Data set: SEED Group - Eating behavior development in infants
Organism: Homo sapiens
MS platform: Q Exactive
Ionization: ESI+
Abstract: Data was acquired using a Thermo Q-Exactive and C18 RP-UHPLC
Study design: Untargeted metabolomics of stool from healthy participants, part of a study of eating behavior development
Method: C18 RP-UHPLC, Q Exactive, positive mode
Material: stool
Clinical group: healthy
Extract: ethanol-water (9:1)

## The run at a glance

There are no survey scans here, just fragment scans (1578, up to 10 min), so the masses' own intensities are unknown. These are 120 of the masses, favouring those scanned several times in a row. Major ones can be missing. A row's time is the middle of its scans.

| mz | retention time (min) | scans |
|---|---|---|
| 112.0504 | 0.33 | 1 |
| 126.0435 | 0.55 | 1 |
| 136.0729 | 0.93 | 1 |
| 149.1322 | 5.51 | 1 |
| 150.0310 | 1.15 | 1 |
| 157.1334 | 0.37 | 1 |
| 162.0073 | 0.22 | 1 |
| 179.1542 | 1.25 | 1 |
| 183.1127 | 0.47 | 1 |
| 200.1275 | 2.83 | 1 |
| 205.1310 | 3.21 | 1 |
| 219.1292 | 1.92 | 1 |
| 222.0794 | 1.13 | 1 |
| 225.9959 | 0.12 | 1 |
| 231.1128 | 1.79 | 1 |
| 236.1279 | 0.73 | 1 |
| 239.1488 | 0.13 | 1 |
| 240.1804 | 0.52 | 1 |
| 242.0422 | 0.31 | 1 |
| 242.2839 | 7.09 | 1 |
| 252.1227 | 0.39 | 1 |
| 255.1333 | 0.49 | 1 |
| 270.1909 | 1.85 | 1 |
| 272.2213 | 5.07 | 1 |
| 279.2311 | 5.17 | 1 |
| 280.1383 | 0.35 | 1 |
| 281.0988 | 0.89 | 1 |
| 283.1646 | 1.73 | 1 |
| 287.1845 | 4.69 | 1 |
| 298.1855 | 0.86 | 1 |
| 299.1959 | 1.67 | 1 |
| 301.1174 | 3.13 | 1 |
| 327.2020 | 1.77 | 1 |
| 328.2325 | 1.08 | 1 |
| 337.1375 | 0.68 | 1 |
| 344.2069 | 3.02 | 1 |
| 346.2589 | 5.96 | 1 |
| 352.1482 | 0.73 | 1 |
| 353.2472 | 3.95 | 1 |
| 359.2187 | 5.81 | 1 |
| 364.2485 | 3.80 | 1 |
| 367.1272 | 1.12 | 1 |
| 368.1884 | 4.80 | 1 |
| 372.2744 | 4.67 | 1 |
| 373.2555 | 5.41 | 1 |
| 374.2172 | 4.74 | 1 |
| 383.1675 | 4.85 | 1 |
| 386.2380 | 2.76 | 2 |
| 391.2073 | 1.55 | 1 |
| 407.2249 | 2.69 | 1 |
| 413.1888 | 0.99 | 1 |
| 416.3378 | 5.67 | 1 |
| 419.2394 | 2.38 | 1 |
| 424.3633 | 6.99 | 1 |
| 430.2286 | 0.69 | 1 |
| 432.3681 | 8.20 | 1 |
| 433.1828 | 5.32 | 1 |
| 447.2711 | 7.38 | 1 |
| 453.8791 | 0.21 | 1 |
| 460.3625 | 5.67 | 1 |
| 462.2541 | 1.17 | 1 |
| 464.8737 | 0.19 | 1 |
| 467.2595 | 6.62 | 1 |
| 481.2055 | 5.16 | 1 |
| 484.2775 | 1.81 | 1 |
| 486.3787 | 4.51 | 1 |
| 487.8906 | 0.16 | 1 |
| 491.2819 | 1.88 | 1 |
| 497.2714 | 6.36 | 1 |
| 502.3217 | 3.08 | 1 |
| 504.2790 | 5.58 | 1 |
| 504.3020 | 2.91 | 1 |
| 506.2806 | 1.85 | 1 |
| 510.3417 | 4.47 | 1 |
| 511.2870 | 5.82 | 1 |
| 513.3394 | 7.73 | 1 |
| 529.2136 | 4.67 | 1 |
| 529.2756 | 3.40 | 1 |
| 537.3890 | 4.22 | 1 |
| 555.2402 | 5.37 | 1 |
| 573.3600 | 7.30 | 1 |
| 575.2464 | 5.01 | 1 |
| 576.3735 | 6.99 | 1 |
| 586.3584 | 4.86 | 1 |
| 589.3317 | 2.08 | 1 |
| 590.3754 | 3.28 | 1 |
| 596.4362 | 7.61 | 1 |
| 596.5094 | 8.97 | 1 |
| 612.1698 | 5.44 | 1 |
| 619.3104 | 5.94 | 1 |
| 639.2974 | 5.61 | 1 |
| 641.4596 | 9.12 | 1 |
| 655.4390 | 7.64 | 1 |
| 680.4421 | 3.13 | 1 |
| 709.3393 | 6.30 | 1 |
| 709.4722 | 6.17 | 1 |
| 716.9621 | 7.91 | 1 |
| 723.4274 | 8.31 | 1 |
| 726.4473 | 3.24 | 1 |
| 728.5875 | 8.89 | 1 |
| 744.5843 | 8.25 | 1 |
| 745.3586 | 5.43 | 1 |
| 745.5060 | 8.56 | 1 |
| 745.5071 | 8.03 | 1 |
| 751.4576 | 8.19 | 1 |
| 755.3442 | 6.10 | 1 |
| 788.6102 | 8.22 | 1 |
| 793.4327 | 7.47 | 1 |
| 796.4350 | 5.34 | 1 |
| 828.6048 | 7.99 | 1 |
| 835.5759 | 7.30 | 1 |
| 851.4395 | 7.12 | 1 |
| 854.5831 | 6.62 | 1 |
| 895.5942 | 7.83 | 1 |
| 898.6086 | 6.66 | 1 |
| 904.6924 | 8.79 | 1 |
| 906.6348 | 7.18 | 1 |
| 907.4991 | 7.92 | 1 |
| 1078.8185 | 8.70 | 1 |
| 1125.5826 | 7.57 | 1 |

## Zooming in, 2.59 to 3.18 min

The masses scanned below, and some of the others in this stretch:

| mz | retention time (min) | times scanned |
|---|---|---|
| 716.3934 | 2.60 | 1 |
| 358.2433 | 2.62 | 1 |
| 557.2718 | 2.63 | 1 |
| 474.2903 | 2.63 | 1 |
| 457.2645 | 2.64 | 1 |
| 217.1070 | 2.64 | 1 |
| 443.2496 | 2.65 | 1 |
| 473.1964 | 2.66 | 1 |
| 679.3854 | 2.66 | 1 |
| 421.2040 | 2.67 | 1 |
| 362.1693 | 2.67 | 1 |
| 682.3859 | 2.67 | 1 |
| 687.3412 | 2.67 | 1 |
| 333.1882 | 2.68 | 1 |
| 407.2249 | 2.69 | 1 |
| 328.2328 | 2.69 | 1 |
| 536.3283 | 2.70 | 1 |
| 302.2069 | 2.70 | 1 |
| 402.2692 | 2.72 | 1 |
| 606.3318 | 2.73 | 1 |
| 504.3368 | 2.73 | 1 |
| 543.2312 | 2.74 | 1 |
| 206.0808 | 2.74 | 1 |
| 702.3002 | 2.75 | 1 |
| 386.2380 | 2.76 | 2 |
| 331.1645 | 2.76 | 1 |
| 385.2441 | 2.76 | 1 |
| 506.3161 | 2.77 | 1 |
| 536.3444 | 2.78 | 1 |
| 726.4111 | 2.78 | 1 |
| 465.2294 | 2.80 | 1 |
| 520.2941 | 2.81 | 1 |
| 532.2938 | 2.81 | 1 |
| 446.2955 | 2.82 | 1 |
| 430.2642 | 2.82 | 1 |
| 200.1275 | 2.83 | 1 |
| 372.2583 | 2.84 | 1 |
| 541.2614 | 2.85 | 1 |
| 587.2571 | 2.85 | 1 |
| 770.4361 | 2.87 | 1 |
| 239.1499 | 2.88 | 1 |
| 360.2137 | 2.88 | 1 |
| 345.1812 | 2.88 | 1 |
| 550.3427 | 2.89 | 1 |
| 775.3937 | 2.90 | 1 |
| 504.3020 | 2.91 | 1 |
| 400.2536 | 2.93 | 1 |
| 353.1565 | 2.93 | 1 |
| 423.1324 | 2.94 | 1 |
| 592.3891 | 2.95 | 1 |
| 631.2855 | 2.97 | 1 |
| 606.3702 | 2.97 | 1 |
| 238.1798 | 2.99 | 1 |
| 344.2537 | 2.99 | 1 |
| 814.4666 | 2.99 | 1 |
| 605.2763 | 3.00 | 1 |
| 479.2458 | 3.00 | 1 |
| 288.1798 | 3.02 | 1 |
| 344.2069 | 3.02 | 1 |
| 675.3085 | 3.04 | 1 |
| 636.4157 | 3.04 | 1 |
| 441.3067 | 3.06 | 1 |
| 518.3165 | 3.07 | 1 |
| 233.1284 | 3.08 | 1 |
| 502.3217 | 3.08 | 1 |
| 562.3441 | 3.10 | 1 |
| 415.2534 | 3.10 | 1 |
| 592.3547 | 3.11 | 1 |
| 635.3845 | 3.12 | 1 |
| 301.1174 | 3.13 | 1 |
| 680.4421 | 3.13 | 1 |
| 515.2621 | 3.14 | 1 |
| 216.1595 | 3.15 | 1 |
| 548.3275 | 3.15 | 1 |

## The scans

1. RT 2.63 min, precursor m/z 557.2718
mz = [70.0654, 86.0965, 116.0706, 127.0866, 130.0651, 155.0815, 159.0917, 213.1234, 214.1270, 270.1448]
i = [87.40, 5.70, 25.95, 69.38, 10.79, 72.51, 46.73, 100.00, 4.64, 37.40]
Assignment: C27H37N6O7+; most likely C27H36N6O7 as [M+H]+. No structure assigned. Likely class: Polypeptides.
Peaks:
70.0654 C4H8N+
86.0965 C5H12N+
116.0706 C5H10NO2+
127.0866 C6H11N2O+
130.0651 C9H8N+
155.0815 C7H11N2O2+
159.0917 C10H11N2+
213.1234 C10H17N2O3+
270.1448 C12H20N3O4+
Possible structures for C27H36N6O7 [M+H]+ (probability):
CC(O)C(NC(=O)C(N)Cc1c[nH]c2ccccc12)C(=O)NCC(=O)N1CCCC1C(=O)N1CCCC1C(=O)O (in silico), p=0.22
something else, p=0.78

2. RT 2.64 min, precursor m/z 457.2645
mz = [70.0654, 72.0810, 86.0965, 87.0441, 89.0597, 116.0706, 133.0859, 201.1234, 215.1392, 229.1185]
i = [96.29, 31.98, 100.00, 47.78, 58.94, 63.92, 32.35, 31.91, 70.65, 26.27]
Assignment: C21H37N4O7+; most likely C21H36N4O7 as [M+H]+. No structure assigned.
Peaks:
70.0654 C4H8N+
72.0810 C4H10N+
86.0965 C5H12N+
87.0441 C4H7O2+
89.0597 C4H9O2+
116.0706 C5H10NO2+
201.1234 C9H17N2O3+
215.1392 C10H19N2O3+
229.1185 C10H17N2O4+

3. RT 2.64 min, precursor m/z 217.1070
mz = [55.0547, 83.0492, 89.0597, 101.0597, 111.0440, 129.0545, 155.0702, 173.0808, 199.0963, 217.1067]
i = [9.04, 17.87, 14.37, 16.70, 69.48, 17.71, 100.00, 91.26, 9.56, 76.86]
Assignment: The ion is C10H17O5+.
Peaks:
55.0547 C4H7+
83.0492 C5H7O+
89.0597 C4H9O2+
101.0597 C5H9O2+
111.0440 C6H7O2+
129.0545 C6H9O3+ loss of C4H8O2
155.0702 C8H11O3+ loss of C2H6O2
173.0808 C8H13O4+ loss of C2H4O
199.0963 C10H15O4+ loss of H2O
217.1067 C10H17O5+ precursor

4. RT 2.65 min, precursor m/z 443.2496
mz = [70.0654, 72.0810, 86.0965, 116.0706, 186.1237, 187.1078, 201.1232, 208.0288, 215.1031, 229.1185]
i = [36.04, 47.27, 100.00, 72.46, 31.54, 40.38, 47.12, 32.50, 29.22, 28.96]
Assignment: C20H35N4O7+; most likely C20H34N4O7 as [M+H]+. No structure assigned.
Peaks:
70.0654 C4H8N+
72.0810 C4H10N+
86.0965 C5H12N+
116.0706 C5H10NO2+
186.1237 C8H16N3O2+
187.1078 C8H15N2O3+
201.1232 C9H17N2O3+
215.1031 C9H15N2O4+
229.1185 C10H17N2O4+

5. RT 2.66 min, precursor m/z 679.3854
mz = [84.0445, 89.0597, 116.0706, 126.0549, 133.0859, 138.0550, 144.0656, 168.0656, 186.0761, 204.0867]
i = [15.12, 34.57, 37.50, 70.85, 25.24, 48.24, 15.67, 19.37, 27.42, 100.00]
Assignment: C28H59N2O16+; most likely C28H55NO16 as [M+NH4]+. No structure assigned. Likely class: Organooxygen compounds.
Peaks:
84.0445 C4H6NO+
89.0597 C4H9O2+
116.0706 C5H10NO2+
126.0549 C6H8NO2+
138.0550 C7H8NO2+
144.0656 C6H10NO3+
168.0656 C8H10NO3+
186.0761 C8H12NO4+
204.0867 C8H14NO5+
Possible structures for C28H55NO16 [M+NH4]+ (probability):
CC(=O)NC1C(OCCOCCOCCOCCOCCOCCOCCOCCOCCOCCO)OC(CO)C(O)C1O (in silico), p=0.15
CC(=O)NCC1OC(OCCOCCOCCOCCOCCOCCOCCOCCOCCOCCO)C(O)C(O)C1O (in silico), p=0.03
something else, p=0.82

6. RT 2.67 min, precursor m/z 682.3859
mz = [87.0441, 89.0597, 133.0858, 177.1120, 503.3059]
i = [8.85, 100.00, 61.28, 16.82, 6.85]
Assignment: C28H60NO17+; most likely C28H56O17 as [M+NH4]+. No structure assigned. Likely class: Organooxygen compounds.
Peaks:
87.0441 C4H7O2+
89.0597 C4H9O2+
177.1120 C8H17O4+
503.3059 C22H47O12+
Possible structures for C28H56O17 [M+NH4]+ (probability):
OCCOCCOCCOCCOCCOCCOCCOCCOCCOCCOCCOC1OC(CO)C(O)C(O)C1O (in silico), p=0.16
something else, p=0.84

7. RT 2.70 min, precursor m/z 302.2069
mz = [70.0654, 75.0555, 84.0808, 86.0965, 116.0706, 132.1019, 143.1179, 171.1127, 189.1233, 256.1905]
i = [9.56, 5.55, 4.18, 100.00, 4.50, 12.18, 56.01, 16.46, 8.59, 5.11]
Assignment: C14H28N3O4+; most likely C14H27N3O4 as [M+H]+. No structure assigned.
Peaks:
70.0654 C4H8N+
75.0555 C2H7N2O+
84.0808 C5H10N+
86.0965 C5H12N+
116.0706 C5H10NO2+
132.1019 C6H14NO2+
143.1179 C7H15N2O+
171.1127 C8H15N2O2+
189.1233 C8H17N2O3+

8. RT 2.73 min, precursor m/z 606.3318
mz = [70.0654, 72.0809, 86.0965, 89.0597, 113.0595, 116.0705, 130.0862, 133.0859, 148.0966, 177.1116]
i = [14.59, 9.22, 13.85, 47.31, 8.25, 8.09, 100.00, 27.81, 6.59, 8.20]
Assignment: By mass alone: 148.0966 C6H14NO3+, 130.0862 C6H12NO2+, 116.0705 C5H10NO2+, 89.0597 C4H9O2+, 86.0965 C5H12N+, 72.0809 C4H10N+, 70.0654 C4H8N+. Possible markers: 89.0597 (polyethylene glycol unit).

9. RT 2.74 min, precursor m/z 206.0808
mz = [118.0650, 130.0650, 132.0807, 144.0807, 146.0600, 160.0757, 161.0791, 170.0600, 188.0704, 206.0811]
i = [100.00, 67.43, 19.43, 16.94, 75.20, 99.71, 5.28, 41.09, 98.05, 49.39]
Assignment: Level 2: Indolelactic acid | C11H11NO3 | [M+H]+ | O=C(O)C(O)Cc1c[nH]c2ccccc12. Belongs to Organoheterocyclic compounds / Indoles and derivatives.
Peaks:
118.0650 C8H8N+ (piece *c1c[nH]c2ccccc12)
130.0650 C9H8N+ indolylmethyl (quinolinium)
132.0807 C9H10N+ (piece *Cc1c[nH]c2ccccc12)
144.0807 C10H10N+ loss of CH2O3
146.0600 C9H8NO+ loss of C2H4O2
160.0757 C10H10NO+ loss of CH2O2
170.0600 C11H8NO+ loss of 2 H2O
188.0704 C11H10NO2+ loss of H2O
206.0811 C11H12NO3+ precursor

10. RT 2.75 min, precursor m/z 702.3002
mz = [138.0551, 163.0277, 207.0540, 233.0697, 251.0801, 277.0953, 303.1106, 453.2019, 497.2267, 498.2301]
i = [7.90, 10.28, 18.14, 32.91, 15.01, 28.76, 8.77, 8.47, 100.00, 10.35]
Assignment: Ranked ion formulas (unconfirmed): C29H54NO14P2+ 0.16. By mass alone: 138.0551 C7H8NO2+.

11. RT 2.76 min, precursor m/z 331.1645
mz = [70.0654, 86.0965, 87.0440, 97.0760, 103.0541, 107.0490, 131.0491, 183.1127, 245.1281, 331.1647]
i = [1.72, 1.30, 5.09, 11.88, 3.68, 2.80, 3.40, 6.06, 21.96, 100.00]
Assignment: C18H23N2O4+; most likely C18H22N2O4 as [M+H]+. No structure assigned. A better scan would help confirm this.
Peaks:
70.0654 C4H8N+
86.0965 C5H12N+
87.0440 C4H7O2+
97.0760 C5H9N2+
103.0541 C8H7+
107.0490 C7H7O+
131.0491 C9H7O+
183.1127 C9H15N2O2+
245.1281 C14H17N2O2+ loss of C4H6O2
331.1647 C18H23N2O4+ precursor

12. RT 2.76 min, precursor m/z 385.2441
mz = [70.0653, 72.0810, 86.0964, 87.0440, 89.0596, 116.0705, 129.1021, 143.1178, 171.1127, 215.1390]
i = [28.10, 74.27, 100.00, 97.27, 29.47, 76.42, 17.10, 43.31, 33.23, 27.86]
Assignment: C18H33N4O5+; most likely C18H32N4O5 as [M+H]+. No structure assigned.
Peaks:
70.0653 C4H8N+
72.0810 C4H10N+
86.0964 C5H12N+
87.0440 C4H7O2+
116.0705 C5H10NO2+
129.1021 C6H13N2O+
143.1178 C7H15N2O+
171.1127 C8H15N2O2+
215.1390 C10H19N2O3+

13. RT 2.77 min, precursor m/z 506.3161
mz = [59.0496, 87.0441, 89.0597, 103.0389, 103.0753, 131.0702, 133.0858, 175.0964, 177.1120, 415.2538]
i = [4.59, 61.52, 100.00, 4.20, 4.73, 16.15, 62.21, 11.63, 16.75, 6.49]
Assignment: C21H48NO12+; most likely C21H44O12 as [M+NH4]+. No structure assigned. Likely class: Organooxygen compounds.
Peaks:
59.0496 C3H7O+
87.0441 C4H7O2+
89.0597 C4H9O2+
103.0389 C4H7O3+
103.0753 C5H11O2+
131.0702 C6H11O3+
175.0964 C8H15O4+
177.1120 C8H17O4+
415.2538 C18H39O10+ loss of C3H9NO2

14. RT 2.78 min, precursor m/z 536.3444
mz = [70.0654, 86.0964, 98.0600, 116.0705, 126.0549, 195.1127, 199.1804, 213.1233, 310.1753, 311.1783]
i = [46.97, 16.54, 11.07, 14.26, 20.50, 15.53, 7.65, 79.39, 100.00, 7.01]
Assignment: C27H46N5O6+; most likely C27H45N5O6 as [M+H]+. No structure assigned. Likely class: Polypeptides.
Peaks:
70.0654 C4H8N+
86.0964 C5H12N+
98.0600 C5H8NO+
116.0705 C5H10NO2+
126.0549 C6H8NO2+
195.1127 C10H15N2O2+
199.1804 C11H23N2O+
213.1233 C10H17N2O3+
310.1753 C15H24N3O4+

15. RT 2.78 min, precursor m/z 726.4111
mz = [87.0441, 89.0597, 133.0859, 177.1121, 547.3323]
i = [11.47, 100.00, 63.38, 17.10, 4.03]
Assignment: C30H64NO18+; most likely C30H60O18 as [M+NH4]+. No structure assigned. Likely class: Organooxygen compounds.
Peaks:
87.0441 C4H7O2+
89.0597 C4H9O2+
177.1121 C8H17O4+
547.3323 C24H51O13+
Possible structures for C30H60O18 [M+NH4]+ (probability):
OCCOCCOCCOCCOCCOCCOCCOCCOCCOCCOCCOCCOC1OC(CO)C(O)C(O)C1O (in silico), p=0.18
something else, p=0.82

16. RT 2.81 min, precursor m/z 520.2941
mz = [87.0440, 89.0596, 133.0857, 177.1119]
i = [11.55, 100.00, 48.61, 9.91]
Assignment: C21H46NO13+; most likely C21H42O13 as [M+NH4]+. No structure assigned.
Peaks:
87.0440 C4H7O2+
89.0596 C4H9O2+
177.1119 C8H17O4+

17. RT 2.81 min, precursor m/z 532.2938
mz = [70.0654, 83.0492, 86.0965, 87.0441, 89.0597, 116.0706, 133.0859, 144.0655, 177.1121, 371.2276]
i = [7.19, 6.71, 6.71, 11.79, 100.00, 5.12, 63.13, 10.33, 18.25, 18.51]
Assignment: C22H46NO13+; most likely C22H42O13 as [M+NH4]+. No structure assigned. A better scan would help confirm this.
Peaks:
83.0492 C5H7O+
87.0441 C4H7O2+
89.0597 C4H9O2+
177.1121 C8H17O4+
371.2276 C16H35O9+
Possible structures for C22H42O13 [M+NH4]+ (probability):
COC(=O)CCOCCOCCOCCOCCOCCOCCOCCOCCOCC(=O)O, p=0.19
O=CCOCCOCCOCCOCCOCCOCCOCCOCCOCCOCC(=O)O, p=0.10
CC(=O)OCCOCCOCCOCCOCCOCCOCCOCCOCCOCC(=O)O, p=0.06
something else, p=0.65

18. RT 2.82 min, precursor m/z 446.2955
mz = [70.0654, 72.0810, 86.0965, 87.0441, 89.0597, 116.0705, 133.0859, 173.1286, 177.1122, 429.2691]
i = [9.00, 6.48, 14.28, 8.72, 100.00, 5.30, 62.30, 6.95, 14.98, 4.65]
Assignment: C19H44NO10+; most likely C19H40O10 as [M+NH4]+. No structure assigned. Likely class: Organooxygen compounds.
Peaks:
87.0441 C4H7O2+
89.0597 C4H9O2+
177.1122 C8H17O4+
429.2691 C19H41O10+ loss of NH3

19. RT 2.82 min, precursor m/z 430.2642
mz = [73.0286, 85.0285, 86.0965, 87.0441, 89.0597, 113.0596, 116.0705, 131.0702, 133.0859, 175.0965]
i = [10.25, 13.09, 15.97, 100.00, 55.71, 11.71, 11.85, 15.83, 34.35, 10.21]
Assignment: C18H40NO10+; most likely C18H36O10 as [M+NH4]+. No structure assigned.
Peaks:
73.0286 C3H5O2+
85.0285 C4H5O2+
87.0441 C4H7O2+
89.0597 C4H9O2+
113.0596 C6H9O2+
131.0702 C6H11O3+
175.0965 C8H15O4+
Possible structures for C18H36O10 [M+NH4]+ (probability):
CC(=O)OCCOCCOCCOCCOCCOCCOCCOCCO (in silico), p=0.19
OCCOCCOCCOC=COCCOCCOCCOCCOCCO, p=0.04
something else, p=0.77

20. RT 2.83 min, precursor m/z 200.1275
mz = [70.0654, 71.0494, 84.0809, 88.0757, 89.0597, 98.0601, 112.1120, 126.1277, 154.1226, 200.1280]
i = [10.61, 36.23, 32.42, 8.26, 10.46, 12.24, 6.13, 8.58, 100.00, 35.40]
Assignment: The ion is C10H18NO3+.
Peaks:
70.0654 C4H8N+
71.0494 C4H7O+
84.0809 C5H10N+
88.0757 C4H10NO+
89.0597 C4H9O2+
98.0601 C5H8NO+
112.1120 C7H14N+ loss of C3H4O3
126.1277 C8H16N+ loss of C2H2O3
154.1226 C9H16NO+ loss of CH2O2
200.1280 C10H18NO3+ precursor
Possible structures for C10H17NO3 [M+H]+ (probability):
CC(C)CC1=NC(C)(C(C)O)OC1=O, p=0.16
something else, p=0.84

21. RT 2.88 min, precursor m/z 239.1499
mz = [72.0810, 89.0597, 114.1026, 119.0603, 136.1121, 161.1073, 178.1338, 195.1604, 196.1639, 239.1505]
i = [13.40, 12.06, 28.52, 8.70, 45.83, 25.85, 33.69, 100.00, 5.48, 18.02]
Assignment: C11H19N4O2+; most likely C11H18N4O2 as [M+H]+. No structure assigned.
Peaks:
72.0810 C4H10N+
114.1026 C5H12N3+
119.0603 C7H7N2+
136.1121 C9H14N+
161.1073 C10H13N2+ loss of CH6N2O2
178.1338 C10H16N3+ loss of CH3NO2
195.1604 C10H19N4+ loss of CO2
239.1505 C11H19N4O2+ precursor

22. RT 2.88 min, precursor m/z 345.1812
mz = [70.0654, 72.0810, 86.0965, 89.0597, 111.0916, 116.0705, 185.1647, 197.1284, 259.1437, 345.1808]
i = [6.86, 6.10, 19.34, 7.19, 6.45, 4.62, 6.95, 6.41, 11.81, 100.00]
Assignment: Tentative composition C19H25N2O4+. A better scan would help confirm this.
Peaks:
70.0654 C4H8N+
72.0810 C4H10N+
86.0965 C5H12N+
111.0916 C6H11N2+
116.0705 C5H10NO2+
197.1284 C10H17N2O2+
259.1437 C15H19N2O2+ loss of C4H6O2
345.1808 C19H25N2O4+ precursor

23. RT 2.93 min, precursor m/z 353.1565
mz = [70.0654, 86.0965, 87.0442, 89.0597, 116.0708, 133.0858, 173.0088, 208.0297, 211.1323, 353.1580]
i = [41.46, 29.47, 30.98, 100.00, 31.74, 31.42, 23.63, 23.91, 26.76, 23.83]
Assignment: By mass alone: 173.0088 C6H5O6+, 116.0708 C5H10NO2+, 89.0597 C4H9O2+, 87.0442 C4H7O2+, 86.0965 C5H12N+, 70.0654 C4H8N+. Possible markers: 89.0597 (polyethylene glycol unit), 86.0965 (leucine or isoleucine immonium), 70.0654 (proline immonium).

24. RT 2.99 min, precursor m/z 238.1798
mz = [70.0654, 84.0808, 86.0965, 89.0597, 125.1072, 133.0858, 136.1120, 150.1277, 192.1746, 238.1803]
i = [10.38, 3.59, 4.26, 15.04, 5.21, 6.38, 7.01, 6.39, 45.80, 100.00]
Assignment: C14H24NO2+; most likely C14H23NO2 as [M+H]+. No structure assigned.
Peaks:
70.0654 C4H8N+
84.0808 C5H10N+
86.0965 C5H12N+
136.1120 C9H14N+
150.1277 C10H16N+ loss of C4H8O2
192.1746 C13H22N+ loss of CH2O2
238.1803 C14H24NO2+ precursor

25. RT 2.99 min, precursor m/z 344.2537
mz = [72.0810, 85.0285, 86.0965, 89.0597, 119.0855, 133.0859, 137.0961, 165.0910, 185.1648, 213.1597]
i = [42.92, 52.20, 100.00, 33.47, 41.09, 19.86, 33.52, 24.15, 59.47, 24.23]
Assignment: C17H34N3O4+; most likely C17H33N3O4 as [M+H]+. No structure assigned.
Peaks:
72.0810 C4H10N+
85.0285 C4H5O2+
86.0965 C5H12N+
119.0855 C9H11+
137.0961 C9H13O+
165.0910 C10H13O2+
185.1648 C10H21N2O+
213.1597 C11H21N2O2+

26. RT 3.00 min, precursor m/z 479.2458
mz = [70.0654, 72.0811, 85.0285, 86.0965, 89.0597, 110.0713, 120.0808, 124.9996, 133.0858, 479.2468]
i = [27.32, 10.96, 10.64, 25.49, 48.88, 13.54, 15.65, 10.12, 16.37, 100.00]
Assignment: Ranked ion formulas (unconfirmed): C18H35N6O9+ 0.13. By mass alone: 120.0808 C8H10N+, 110.0713 C5H8N3+, 89.0597 C4H9O2+, 86.0965 C5H12N+, 85.0285 C4H5O2+, 72.0811 C4H10N+, 70.0654 C4H8N+. Possible markers: 120.0808 (phenylalanine immonium), 110.0713 (histidine immonium), 89.0597 (polyethylene glycol unit).

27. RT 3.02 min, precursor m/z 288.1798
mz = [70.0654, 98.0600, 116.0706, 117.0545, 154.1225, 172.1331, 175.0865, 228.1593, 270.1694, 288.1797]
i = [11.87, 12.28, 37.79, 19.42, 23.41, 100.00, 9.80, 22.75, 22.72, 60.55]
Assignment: The ion is C14H26NO5+.
Peaks:
70.0654 C4H8N+
98.0600 C5H8NO+
116.0706 C5H10NO2+
117.0545 C5H9O3+
154.1225 C9H16NO+
172.1331 C9H18NO2+
228.1593 C12H22NO3+ loss of C2H4O2
270.1694 C14H24NO4+ loss of H2O
288.1797 C14H26NO5+ precursor

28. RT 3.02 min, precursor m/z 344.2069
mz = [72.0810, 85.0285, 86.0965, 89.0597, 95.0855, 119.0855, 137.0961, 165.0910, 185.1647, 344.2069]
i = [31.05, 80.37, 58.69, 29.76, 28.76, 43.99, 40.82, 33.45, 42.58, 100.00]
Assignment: Level 3: CAR 10:2;O2 | C17H29NO6 | [M+H]+. The places of the oxygens and of any double bond are not determined.
Peaks:
72.0810 C4H10N+
85.0285 C4H5O2+
86.0965 C5H12N+
89.0597 C4H9O2+
95.0855 C7H11+
119.0855 C9H11+
137.0961 C9H13O+
165.0910 C10H13O2+
344.2069 C17H30NO6+ precursor

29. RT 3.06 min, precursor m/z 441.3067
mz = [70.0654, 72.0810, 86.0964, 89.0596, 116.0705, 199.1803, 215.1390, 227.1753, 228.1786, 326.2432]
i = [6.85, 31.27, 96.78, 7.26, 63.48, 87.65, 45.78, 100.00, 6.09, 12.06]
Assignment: C22H41N4O5+; most likely C22H40N4O5 as [M+H]+. No structure assigned.
Peaks:
70.0654 C4H8N+
72.0810 C4H10N+
86.0964 C5H12N+
116.0705 C5H10NO2+
199.1803 C11H23N2O+
215.1390 C10H19N2O3+
227.1753 C12H23N2O2+
326.2432 C17H32N3O3+

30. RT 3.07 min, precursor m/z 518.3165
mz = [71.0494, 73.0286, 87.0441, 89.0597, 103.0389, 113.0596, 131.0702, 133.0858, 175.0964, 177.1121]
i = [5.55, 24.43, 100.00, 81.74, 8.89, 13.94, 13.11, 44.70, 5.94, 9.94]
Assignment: C22H48NO12+; most likely C22H44O12 as [M+NH4]+. No structure assigned.
Peaks:
71.0494 C4H7O+
73.0286 C3H5O2+
87.0441 C4H7O2+
89.0597 C4H9O2+
103.0389 C4H7O3+
113.0596 C6H9O2+
131.0702 C6H11O3+
175.0964 C8H15O4+
177.1121 C8H17O4+
Possible structures (probability):
COC(=O)CCOCCOCCOCCOCCOCCOCCOCCOCCOCCO as [M+NH4]+, p=0.10
OCCOCCOCCOCCOCCOC=COCCOCCOCCOCCOCCO as [M+NH4]+ (in silico), p=0.07
NOCCOCCOCCOCCOCCOCCOCCOCCOCCOCCOCCO as [M+H]+, p=0.03
something else, p=0.80

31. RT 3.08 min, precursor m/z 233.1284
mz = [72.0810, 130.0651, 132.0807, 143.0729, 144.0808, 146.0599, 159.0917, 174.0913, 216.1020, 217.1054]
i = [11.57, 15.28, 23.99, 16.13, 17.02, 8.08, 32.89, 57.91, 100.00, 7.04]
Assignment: Neutral formula C13H16N2O2 ([M+H]+); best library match Tryptophan ethyl ester, SMILES CCOC(=O)C(N)Cc1c[nH]c2ccccc12. Class: Organic acids and derivatives > Carboxylic acids and derivatives.
Peaks:
130.0651 C9H8N+ indolylmethyl (quinolinium)
132.0807 C9H10N+ (piece *Cc1c[nH]c2ccccc12)
143.0729 C10H9N+•
144.0808 C10H10N+ loss of C3H7NO2
146.0599 C9H8NO+ loss of C4H9NO
159.0917 C10H11N2+ tryptophan immonium
174.0913 C11H12NO+ loss of C2H5NO
216.1020 C13H14NO2+ loss of NH3

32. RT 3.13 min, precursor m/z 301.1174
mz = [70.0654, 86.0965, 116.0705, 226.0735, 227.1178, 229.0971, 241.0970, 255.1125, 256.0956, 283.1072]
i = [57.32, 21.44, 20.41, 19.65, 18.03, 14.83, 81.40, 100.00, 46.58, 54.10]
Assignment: C16H17N2O4+; most likely C16H16N2O4 as [M+H]+. No structure assigned.
Peaks:
70.0654 C4H8N+
116.0705 C5H10NO2+
226.0735 C13H10N2O2+•
227.1178 C14H15N2O+ loss of C2H2O3
229.0971 C13H13N2O2+ loss of C3H4O2
241.0970 C14H13N2O2+ loss of C2H4O2
255.1125 C15H15N2O2+ loss of CH2O2
256.0956 C15H14NO3+ loss of CH3NO
283.1072 C16H15N2O3+ loss of H2O

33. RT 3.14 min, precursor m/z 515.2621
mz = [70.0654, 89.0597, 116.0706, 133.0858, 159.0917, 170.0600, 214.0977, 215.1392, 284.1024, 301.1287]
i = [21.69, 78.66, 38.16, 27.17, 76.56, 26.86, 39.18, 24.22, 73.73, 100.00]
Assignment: Tentative composition C25H35N6O6+.
Peaks:
70.0654 C4H8N+
116.0706 C5H10NO2+
159.0917 C10H11N2+
170.0600 C11H8NO+
214.0977 C12H12N3O+
215.1392 C10H19N2O3+
284.1024 C15H14N3O3+
301.1287 C15H17N4O3+

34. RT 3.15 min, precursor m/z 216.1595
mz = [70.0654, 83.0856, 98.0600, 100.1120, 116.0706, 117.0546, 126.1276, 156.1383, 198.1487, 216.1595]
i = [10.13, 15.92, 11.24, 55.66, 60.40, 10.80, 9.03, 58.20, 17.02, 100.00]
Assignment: The ion is C11H22NO3+.
Peaks:
70.0654 C4H8N+
83.0856 C6H11+
98.0600 C5H8NO+
100.1120 C6H14N+
116.0706 C5H10NO2+
117.0546 C5H9O3+ loss of C6H13N
126.1276 C8H16N+ loss of C3H6O3
156.1383 C9H18NO+ loss of C2H4O2
198.1487 C11H20NO2+ loss of H2O
216.1595 C11H22NO3+ precursor

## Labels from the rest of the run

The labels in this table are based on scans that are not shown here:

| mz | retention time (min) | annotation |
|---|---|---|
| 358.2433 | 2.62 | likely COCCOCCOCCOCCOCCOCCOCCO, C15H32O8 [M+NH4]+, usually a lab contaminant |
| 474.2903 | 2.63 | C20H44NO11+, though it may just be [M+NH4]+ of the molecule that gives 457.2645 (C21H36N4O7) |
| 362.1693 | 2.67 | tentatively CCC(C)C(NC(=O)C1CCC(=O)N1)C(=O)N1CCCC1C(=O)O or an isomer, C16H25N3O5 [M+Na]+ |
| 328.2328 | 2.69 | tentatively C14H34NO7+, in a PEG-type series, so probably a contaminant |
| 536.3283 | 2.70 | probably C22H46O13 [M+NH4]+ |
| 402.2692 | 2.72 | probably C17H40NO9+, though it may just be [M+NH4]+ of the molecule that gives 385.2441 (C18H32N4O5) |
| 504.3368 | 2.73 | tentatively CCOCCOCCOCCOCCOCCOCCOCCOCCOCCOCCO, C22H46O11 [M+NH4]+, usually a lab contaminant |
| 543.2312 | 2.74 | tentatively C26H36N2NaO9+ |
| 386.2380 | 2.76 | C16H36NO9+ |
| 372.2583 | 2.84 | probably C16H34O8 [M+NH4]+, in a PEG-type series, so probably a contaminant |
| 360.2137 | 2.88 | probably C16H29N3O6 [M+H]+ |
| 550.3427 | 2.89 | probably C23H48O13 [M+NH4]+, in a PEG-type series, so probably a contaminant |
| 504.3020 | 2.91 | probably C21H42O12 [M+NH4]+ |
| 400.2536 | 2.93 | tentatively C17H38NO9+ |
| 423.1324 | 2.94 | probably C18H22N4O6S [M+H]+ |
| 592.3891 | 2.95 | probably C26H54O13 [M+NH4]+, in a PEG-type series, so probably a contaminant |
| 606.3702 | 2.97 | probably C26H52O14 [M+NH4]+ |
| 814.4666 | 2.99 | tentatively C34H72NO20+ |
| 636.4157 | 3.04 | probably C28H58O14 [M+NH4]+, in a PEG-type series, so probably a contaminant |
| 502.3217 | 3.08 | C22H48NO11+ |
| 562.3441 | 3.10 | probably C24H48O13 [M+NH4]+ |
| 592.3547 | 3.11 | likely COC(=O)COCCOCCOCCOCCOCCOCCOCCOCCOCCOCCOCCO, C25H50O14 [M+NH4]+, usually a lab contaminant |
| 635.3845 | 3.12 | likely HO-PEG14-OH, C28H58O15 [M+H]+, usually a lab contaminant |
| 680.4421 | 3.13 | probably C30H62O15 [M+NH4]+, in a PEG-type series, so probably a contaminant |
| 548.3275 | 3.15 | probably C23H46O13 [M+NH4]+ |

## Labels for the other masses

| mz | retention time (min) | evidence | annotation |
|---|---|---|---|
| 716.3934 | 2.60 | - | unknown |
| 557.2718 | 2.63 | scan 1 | probably C27H36N6O7 [M+H]+ |
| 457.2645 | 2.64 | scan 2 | probably C21H36N4O7 [M+H]+ |
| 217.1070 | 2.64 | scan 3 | C10H17O5+ |
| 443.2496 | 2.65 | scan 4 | probably C20H34N4O7 [M+H]+ |
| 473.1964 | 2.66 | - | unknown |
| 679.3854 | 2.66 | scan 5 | probably C28H55NO16 [M+NH4]+ |
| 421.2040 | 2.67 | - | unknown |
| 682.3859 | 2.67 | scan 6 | probably C28H56O17 [M+NH4]+, in a PEG-type series, so probably a contaminant |
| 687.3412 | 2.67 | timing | probably [M+Na]+ of the molecule that gives 682.3859 (C28H56O17), in a PEG-type series, so probably a contaminant |
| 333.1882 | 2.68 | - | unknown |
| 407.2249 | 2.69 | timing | probably [M+Na]+ of the molecule that gives 385.2441 (C18H32N4O5) |
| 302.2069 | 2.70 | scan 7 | probably C14H27N3O4 [M+H]+ |
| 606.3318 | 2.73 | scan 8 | unknown |
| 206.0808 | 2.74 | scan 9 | putatively Indolelactic acid, C11H11NO3 [M+H]+ |
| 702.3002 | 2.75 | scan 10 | unknown |
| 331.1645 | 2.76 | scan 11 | probably C18H22N2O4 [M+H]+ |
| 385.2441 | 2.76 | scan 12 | probably C18H32N4O5 [M+H]+ |
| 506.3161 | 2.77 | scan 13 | probably C21H44O12 [M+NH4]+, in a PEG-type series, so probably a contaminant |
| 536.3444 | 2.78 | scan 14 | probably C27H45N5O6 [M+H]+ |
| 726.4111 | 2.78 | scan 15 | probably C30H60O18 [M+NH4]+, in a PEG-type series, so probably a contaminant |
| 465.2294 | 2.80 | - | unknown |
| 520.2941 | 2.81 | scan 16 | probably C21H42O13 [M+NH4]+ |
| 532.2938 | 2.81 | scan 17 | probably C22H42O13 [M+NH4]+ |
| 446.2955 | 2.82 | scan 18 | probably C19H40O10 [M+NH4]+ |
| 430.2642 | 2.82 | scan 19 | probably C18H36O10 [M+NH4]+ |
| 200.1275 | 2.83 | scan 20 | C10H18NO3+ |
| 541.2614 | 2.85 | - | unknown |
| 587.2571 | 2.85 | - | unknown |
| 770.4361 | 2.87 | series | likely an ethoxylated polymer, one of a series with steps of C2H4O |
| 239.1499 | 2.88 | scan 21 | probably C11H18N4O2 [M+H]+ |
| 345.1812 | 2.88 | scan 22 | tentatively C19H25N2O4+ |
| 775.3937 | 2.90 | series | likely an ethoxylated polymer, one of a series with steps of C2H4O |
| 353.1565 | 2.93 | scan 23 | unknown |
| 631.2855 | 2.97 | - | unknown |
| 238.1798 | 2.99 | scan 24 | probably C14H23NO2 [M+H]+ |
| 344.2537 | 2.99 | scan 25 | probably C17H33N3O4 [M+H]+ |
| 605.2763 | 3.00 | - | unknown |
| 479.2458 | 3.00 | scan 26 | unknown |
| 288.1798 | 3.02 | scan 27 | C14H26NO5+ |
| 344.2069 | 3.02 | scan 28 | CAR 10:2;O2, C17H29NO6 [M+H]+ |
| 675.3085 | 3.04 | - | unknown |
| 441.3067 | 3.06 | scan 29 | probably C22H40N4O5 [M+H]+ |
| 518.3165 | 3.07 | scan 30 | probably C22H44O12 [M+NH4]+ |
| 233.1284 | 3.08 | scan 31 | putatively Tryptophan ethyl ester, C13H16N2O2 [M+H]+ |
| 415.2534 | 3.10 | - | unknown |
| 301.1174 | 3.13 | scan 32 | probably C16H16N2O4 [M+H]+ |
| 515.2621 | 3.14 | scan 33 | tentatively C25H35N6O6+ |
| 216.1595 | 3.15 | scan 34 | C11H22NO3+ |

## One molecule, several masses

- At 2.67 min, 2 masses probably come from one molecule, C28H56O17, in a PEG-type series, so probably a contaminant: 682.3859 [M+NH4]+ and 687.3412 [M+Na]+.
- At 2.76 min, 2 masses probably come from one molecule, C18H32N4O5: 385.2441 [M+H]+ and 407.2249 [M+Na]+.